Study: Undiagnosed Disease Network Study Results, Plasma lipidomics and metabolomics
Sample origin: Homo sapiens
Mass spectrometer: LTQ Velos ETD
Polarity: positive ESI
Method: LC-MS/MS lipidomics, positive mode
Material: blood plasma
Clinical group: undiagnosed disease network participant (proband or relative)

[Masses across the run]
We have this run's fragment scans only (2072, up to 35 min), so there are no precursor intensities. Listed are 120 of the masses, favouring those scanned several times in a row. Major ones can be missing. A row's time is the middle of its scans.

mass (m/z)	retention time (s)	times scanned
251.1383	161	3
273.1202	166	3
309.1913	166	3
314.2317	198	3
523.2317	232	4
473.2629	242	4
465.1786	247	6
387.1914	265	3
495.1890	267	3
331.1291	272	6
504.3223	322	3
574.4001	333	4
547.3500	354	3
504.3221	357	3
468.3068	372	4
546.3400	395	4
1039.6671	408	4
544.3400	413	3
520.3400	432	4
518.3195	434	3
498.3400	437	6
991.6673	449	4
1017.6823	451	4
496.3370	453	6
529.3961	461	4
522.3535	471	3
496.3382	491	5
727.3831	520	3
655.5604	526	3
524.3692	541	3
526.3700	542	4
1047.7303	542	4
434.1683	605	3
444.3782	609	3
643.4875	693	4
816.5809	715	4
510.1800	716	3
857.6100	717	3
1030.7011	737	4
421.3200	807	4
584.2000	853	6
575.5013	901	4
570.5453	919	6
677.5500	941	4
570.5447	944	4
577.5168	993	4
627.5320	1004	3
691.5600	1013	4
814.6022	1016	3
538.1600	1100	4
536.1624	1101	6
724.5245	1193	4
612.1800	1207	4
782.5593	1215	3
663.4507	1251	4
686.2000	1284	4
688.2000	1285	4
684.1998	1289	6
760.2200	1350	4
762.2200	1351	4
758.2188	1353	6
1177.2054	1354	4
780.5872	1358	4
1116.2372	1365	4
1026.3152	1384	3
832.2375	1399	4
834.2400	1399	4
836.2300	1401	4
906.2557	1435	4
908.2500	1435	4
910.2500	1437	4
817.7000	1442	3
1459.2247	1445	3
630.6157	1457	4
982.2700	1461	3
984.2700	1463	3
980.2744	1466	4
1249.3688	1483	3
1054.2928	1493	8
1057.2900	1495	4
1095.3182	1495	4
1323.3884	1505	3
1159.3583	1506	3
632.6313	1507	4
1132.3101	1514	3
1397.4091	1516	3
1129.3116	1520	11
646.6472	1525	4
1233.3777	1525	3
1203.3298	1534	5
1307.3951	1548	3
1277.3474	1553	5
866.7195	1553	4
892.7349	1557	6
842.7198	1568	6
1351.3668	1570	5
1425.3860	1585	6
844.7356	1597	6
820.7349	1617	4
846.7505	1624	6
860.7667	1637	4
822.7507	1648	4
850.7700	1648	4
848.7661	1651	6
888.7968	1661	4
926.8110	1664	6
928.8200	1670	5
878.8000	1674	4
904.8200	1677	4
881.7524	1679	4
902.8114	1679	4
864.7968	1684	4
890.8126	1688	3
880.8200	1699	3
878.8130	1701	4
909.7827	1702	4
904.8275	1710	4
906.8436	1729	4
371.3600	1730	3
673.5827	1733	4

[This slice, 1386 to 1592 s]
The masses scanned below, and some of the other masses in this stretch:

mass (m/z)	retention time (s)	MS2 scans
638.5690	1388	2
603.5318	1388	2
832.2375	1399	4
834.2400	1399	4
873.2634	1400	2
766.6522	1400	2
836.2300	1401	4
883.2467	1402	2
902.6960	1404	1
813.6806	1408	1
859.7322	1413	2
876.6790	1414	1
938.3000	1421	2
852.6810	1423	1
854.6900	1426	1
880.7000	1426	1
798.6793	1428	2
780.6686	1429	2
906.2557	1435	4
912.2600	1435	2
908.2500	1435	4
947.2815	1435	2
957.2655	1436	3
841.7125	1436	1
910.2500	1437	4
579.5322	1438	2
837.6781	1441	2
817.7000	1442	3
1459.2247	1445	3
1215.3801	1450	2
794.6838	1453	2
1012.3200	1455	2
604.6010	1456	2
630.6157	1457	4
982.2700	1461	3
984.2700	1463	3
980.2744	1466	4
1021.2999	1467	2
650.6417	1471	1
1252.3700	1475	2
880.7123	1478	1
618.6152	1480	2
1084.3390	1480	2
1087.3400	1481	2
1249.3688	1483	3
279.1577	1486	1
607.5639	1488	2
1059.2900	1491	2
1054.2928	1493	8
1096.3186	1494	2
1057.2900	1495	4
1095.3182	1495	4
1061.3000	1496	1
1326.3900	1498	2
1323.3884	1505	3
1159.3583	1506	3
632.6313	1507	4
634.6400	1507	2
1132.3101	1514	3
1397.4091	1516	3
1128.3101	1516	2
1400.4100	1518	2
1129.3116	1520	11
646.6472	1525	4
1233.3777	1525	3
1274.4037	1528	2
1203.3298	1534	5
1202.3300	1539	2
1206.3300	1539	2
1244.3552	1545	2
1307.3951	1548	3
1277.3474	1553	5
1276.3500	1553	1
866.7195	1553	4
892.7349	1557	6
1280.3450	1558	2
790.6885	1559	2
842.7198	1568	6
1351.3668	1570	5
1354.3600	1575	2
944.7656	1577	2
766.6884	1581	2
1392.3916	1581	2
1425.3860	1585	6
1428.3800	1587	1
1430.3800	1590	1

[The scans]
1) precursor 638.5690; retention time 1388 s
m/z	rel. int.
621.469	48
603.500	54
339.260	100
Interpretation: The ion is C39H76NO5+. This scan alone may not settle the call. Some main peaks are unassigned, so the spectrum may be mixed.

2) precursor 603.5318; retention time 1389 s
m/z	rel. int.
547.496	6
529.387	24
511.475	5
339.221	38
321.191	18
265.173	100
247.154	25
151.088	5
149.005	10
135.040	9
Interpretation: Tentative composition C39H71O4+. Some main peaks are unassigned, so the spectrum may be mixed.

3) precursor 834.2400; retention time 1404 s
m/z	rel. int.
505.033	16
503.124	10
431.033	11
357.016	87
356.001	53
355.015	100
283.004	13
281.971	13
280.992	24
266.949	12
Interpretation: Likely siloxane background ion. This scan alone may not settle the call.

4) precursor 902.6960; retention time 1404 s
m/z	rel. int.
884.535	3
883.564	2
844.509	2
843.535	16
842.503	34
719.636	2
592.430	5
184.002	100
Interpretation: Tentatively the lipid PC O-46:7 (C54H96NO7P, [M+H]+). This scan alone may not settle the call.
Peaks:
- m/z 592.430 C31H63NO7P+

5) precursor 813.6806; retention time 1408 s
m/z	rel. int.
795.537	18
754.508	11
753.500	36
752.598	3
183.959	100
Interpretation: Tentative composition C47H94N2O6P+. Some main peaks are unassigned, so the spectrum may be mixed.

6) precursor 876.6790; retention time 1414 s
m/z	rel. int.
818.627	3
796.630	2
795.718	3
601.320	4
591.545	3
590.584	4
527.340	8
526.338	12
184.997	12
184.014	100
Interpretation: Tentative composition C52H95NO7P+. This scan alone may not settle the call.

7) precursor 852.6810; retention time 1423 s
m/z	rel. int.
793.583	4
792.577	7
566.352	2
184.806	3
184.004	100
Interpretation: Tentative composition C50H95NO7P+. This scan alone may not settle the call.

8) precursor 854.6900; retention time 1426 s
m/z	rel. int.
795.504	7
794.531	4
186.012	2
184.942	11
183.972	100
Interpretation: Tentative composition C50H95NO7P+. The selected precursor is its M+2 isotope peak.

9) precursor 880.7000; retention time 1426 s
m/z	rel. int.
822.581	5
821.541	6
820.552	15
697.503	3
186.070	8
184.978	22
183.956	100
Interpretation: Tentatively the lipid PC 44:3 (C52H98NO8P, [M+H-H2O]+). The selected precursor is its M+2 isotope peak.

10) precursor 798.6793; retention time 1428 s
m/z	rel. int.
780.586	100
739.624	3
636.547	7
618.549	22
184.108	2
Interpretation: The ion is C47H92NO8+. This scan alone may not settle the call. Some main peaks are unassigned, so the spectrum may be mixed.

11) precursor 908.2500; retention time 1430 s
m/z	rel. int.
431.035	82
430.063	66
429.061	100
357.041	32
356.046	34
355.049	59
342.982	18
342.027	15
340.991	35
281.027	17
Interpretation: Likely siloxane background ion. This scan alone may not settle the call.

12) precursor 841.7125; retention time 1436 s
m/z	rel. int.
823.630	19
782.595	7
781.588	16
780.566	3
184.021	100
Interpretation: The ion is C49H98N2O6P+. This scan alone may not settle the call. Some main peaks are unassigned, so the spectrum may be mixed.

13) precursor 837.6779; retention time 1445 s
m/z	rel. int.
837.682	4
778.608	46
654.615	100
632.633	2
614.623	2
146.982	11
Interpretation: Probably SM 42:1;O2, C47H95N2O6P, as [M+Na]+.
Peaks:
- m/z 146.982 C2H5NaO4P+
- m/z 778.608 C44H86NNaO6P+ (C3H9N lost)
- m/z 837.682 C47H95N2NaO6P+ (precursor)

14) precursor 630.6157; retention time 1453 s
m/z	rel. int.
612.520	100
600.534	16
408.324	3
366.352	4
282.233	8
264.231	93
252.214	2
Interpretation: The ion is C42H80NO2+. This scan alone may not settle the call. Some main peaks are unassigned, so the spectrum may be mixed.

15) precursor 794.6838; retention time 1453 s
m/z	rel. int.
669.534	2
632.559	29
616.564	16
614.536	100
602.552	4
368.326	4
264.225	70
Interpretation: Likely formula C48H93NO8 ([M+H-H2O]+, ion C48H92NO7+). Class: Sphingolipids. This scan alone may not settle the call.
Peaks:
- m/z 602.552 C39H72NO3+
- m/z 614.536 C36H72NO6+
- m/z 616.564 C40H74NO3+
- m/z 632.559 C40H74NO4+

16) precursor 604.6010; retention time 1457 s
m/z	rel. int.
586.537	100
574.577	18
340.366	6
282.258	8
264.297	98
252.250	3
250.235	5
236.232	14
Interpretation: Tentative composition C40H78NO2+. This scan alone may not settle the call. Some main peaks are unassigned, so the spectrum may be mixed.

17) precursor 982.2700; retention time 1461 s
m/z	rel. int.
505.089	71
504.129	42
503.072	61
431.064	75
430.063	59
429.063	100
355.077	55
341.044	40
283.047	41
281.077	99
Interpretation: Likely siloxane background ion. This scan alone may not settle the call.

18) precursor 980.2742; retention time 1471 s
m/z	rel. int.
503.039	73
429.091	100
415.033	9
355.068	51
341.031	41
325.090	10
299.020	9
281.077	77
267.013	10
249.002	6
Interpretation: Likely siloxane background ion. This scan alone may not settle the call.

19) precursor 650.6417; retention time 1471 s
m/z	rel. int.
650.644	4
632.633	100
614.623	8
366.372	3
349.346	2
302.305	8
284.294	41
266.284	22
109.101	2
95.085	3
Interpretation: Tentatively the lipid Cer 42:1;O2 (C42H83NO3, [M+H]+).
Peaks:
- m/z 266.284 C18H36N+
- m/z 284.294 C18H38NO+
- m/z 302.305 C18H40NO2+
- m/z 614.623 C42H80NO+ (2 H2O lost)
- m/z 632.633 C42H82NO2+ (H2O lost)
- m/z 650.644 C42H84NO3+ (precursor)

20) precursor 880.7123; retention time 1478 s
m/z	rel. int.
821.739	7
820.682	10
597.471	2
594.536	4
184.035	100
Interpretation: The ion is C52H99NO7P+. This scan alone may not settle the call.

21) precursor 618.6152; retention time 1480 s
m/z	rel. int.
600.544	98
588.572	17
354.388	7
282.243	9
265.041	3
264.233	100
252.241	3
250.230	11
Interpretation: The ion is C41H80NO2+. This scan alone may not settle the call.

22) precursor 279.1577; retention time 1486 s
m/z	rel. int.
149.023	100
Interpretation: Likely formula C16H22O4 ([M+H]+, ion C16H23O4+). Class: Benzene and substituted derivatives.
Peaks:
- m/z 149.023 C8H5O3+
Chance of each structure for C16H22O4 [M+H]+:
- Dibutyl phthalate, CCCCOC(=O)c1ccccc1C(=O)OCCCC 0.27
- Diisobutyl phthalate, CC(C)COC(=O)c1ccccc1C(=O)OCC(C)C 0.06
- Octyl hydrogen phthalate, CCCCCCCCOC(=O)c1ccccc1C(=O)O 0.06
- other 0.61

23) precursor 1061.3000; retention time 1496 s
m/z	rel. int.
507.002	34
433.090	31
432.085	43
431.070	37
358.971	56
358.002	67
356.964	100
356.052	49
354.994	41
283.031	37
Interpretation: Likely siloxane background ion. This scan alone may not settle the call.

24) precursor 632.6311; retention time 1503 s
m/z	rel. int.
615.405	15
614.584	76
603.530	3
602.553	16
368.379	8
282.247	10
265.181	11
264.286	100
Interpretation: Tentative composition C42H82NO2+. This scan alone may not settle the call. Some main peaks are unassigned, so the spectrum may be mixed.

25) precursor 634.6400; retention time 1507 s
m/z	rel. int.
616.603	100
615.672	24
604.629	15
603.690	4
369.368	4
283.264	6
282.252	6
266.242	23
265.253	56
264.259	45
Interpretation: Tentatively the lipid Cer 42:1;O2 (C42H83NO3, [M+H-H2O]+). The selected precursor is its M+2 isotope peak.

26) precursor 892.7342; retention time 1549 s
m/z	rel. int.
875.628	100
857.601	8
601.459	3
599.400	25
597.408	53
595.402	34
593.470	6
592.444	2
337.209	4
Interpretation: The ion is C57H98NO6+. This scan alone may not settle the call. Some main peaks are unassigned, so the spectrum may be mixed.

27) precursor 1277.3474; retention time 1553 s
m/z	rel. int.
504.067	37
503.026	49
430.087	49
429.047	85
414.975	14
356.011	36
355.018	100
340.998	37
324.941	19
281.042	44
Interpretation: Likely siloxane background ion. This scan alone may not settle the call.

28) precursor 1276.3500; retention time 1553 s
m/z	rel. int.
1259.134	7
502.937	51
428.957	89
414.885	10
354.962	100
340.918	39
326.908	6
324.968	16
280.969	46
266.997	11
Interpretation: Likely siloxane background ion. This scan alone may not settle the call.

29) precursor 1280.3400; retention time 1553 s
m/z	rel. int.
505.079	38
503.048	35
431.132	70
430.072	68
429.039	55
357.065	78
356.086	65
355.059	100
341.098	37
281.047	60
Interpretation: Likely siloxane background ion. This scan alone may not settle the call.

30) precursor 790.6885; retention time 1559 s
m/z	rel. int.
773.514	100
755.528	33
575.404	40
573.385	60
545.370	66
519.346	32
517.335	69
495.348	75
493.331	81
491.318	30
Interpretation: Tentative composition C49H92NO6+. Some main peaks are unassigned, so the spectrum may be mixed.

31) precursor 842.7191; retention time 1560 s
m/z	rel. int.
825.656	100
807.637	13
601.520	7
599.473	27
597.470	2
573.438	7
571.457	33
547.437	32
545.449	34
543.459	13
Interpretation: Tentative composition C53H96NO6+.

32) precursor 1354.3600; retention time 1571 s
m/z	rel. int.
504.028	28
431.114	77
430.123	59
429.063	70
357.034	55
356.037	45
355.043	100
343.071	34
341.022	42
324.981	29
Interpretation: Likely siloxane background ion. This scan alone may not settle the call.

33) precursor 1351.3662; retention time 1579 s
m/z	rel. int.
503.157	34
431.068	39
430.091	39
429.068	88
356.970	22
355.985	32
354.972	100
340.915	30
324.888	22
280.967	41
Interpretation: Likely siloxane background ion. This scan alone may not settle the call.

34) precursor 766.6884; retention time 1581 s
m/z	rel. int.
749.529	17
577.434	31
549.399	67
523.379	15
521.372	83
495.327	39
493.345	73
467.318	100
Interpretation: Tentative composition C47H92NO6+. Some main peaks are unassigned, so the spectrum may be mixed.

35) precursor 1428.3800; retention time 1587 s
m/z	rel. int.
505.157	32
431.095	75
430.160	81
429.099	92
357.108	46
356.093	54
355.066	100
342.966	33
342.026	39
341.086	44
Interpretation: Likely siloxane background ion. This scan alone may not settle the call.

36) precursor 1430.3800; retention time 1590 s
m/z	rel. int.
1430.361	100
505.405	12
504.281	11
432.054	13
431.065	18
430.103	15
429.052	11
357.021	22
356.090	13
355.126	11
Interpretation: Likely siloxane background ion. This scan alone may not settle the call.

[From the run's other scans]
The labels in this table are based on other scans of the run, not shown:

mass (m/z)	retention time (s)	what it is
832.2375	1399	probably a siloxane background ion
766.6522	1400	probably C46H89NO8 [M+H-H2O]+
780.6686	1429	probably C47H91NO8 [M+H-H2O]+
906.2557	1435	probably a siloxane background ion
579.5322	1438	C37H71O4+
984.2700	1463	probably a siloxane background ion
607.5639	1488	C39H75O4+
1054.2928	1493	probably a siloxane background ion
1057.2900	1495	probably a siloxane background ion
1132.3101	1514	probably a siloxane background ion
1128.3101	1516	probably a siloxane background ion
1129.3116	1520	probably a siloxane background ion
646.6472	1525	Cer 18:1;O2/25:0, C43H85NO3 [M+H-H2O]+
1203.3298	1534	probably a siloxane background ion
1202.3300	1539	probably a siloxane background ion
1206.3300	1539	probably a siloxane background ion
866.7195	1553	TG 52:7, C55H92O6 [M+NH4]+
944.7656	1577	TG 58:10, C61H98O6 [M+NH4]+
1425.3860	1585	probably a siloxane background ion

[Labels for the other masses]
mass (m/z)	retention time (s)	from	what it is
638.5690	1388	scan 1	probably C39H76NO5+ (the spectrum may be mixed)
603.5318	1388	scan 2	tentatively C39H71O4+ (the spectrum may be mixed)
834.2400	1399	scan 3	probably a siloxane background ion
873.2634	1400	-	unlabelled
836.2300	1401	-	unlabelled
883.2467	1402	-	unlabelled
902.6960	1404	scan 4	tentatively PC O-46:7, C54H96NO7P [M+H]+
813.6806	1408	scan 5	tentatively C47H94N2O6P+ (the spectrum may be mixed)
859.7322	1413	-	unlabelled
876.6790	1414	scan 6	tentatively C52H95NO7P+
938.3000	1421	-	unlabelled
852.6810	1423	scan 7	tentatively C50H95NO7P+
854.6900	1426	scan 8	perhaps an isotope peak of C50H95NO7P+
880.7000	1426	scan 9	perhaps an isotope peak of C52H97NO7P+
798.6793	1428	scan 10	probably C47H92NO8+ (the spectrum may be mixed)
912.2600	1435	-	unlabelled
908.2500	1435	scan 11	probably a siloxane background ion
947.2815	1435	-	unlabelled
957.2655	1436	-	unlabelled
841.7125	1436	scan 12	probably C49H98N2O6P+ (the spectrum may be mixed)
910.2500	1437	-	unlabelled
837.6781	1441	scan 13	likely SM 42:1;O2, C47H95N2O6P [M+Na]+
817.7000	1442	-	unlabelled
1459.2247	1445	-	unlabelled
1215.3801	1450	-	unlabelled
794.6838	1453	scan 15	probably C48H93NO8 [M+H-H2O]+
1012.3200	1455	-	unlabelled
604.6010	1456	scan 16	tentatively C40H78NO2+ (the spectrum may be mixed)
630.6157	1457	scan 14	probably C42H80NO2+ (the spectrum may be mixed)
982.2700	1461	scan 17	probably a siloxane background ion
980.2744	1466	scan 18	probably a siloxane background ion
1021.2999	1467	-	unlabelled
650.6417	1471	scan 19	tentatively Cer 42:1;O2, C42H83NO3 [M+H]+
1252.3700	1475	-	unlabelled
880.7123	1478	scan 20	probably C52H99NO7P+
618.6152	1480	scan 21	probably C41H80NO2+
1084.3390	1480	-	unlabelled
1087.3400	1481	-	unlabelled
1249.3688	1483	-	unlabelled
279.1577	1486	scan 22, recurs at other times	probably C16H22O4 [M+H]+ (perhaps background, or a peak's tail)
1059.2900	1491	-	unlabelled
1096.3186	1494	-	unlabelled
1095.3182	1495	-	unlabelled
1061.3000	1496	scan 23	probably a siloxane background ion
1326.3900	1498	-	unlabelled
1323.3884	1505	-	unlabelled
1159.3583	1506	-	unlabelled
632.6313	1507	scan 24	tentatively C42H82NO2+ (the spectrum may be mixed)
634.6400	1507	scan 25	perhaps an isotope peak of C42H82NO2+
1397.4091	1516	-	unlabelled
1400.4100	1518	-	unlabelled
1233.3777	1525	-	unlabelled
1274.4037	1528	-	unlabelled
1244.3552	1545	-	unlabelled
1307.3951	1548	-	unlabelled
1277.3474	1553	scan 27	probably a siloxane background ion
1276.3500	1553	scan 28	probably a siloxane background ion
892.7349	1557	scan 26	probably C57H98NO6+ (the spectrum may be mixed)
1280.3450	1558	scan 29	probably a siloxane background ion
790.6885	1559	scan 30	tentatively C49H92NO6+ (the spectrum may be mixed)
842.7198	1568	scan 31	tentatively C53H96NO6+
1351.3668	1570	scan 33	probably a siloxane background ion
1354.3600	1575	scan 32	probably a siloxane background ion
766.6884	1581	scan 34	tentatively C47H92NO6+ (the spectrum may be mixed)
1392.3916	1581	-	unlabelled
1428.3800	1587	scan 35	probably a siloxane background ion
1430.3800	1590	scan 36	probably a siloxane background ion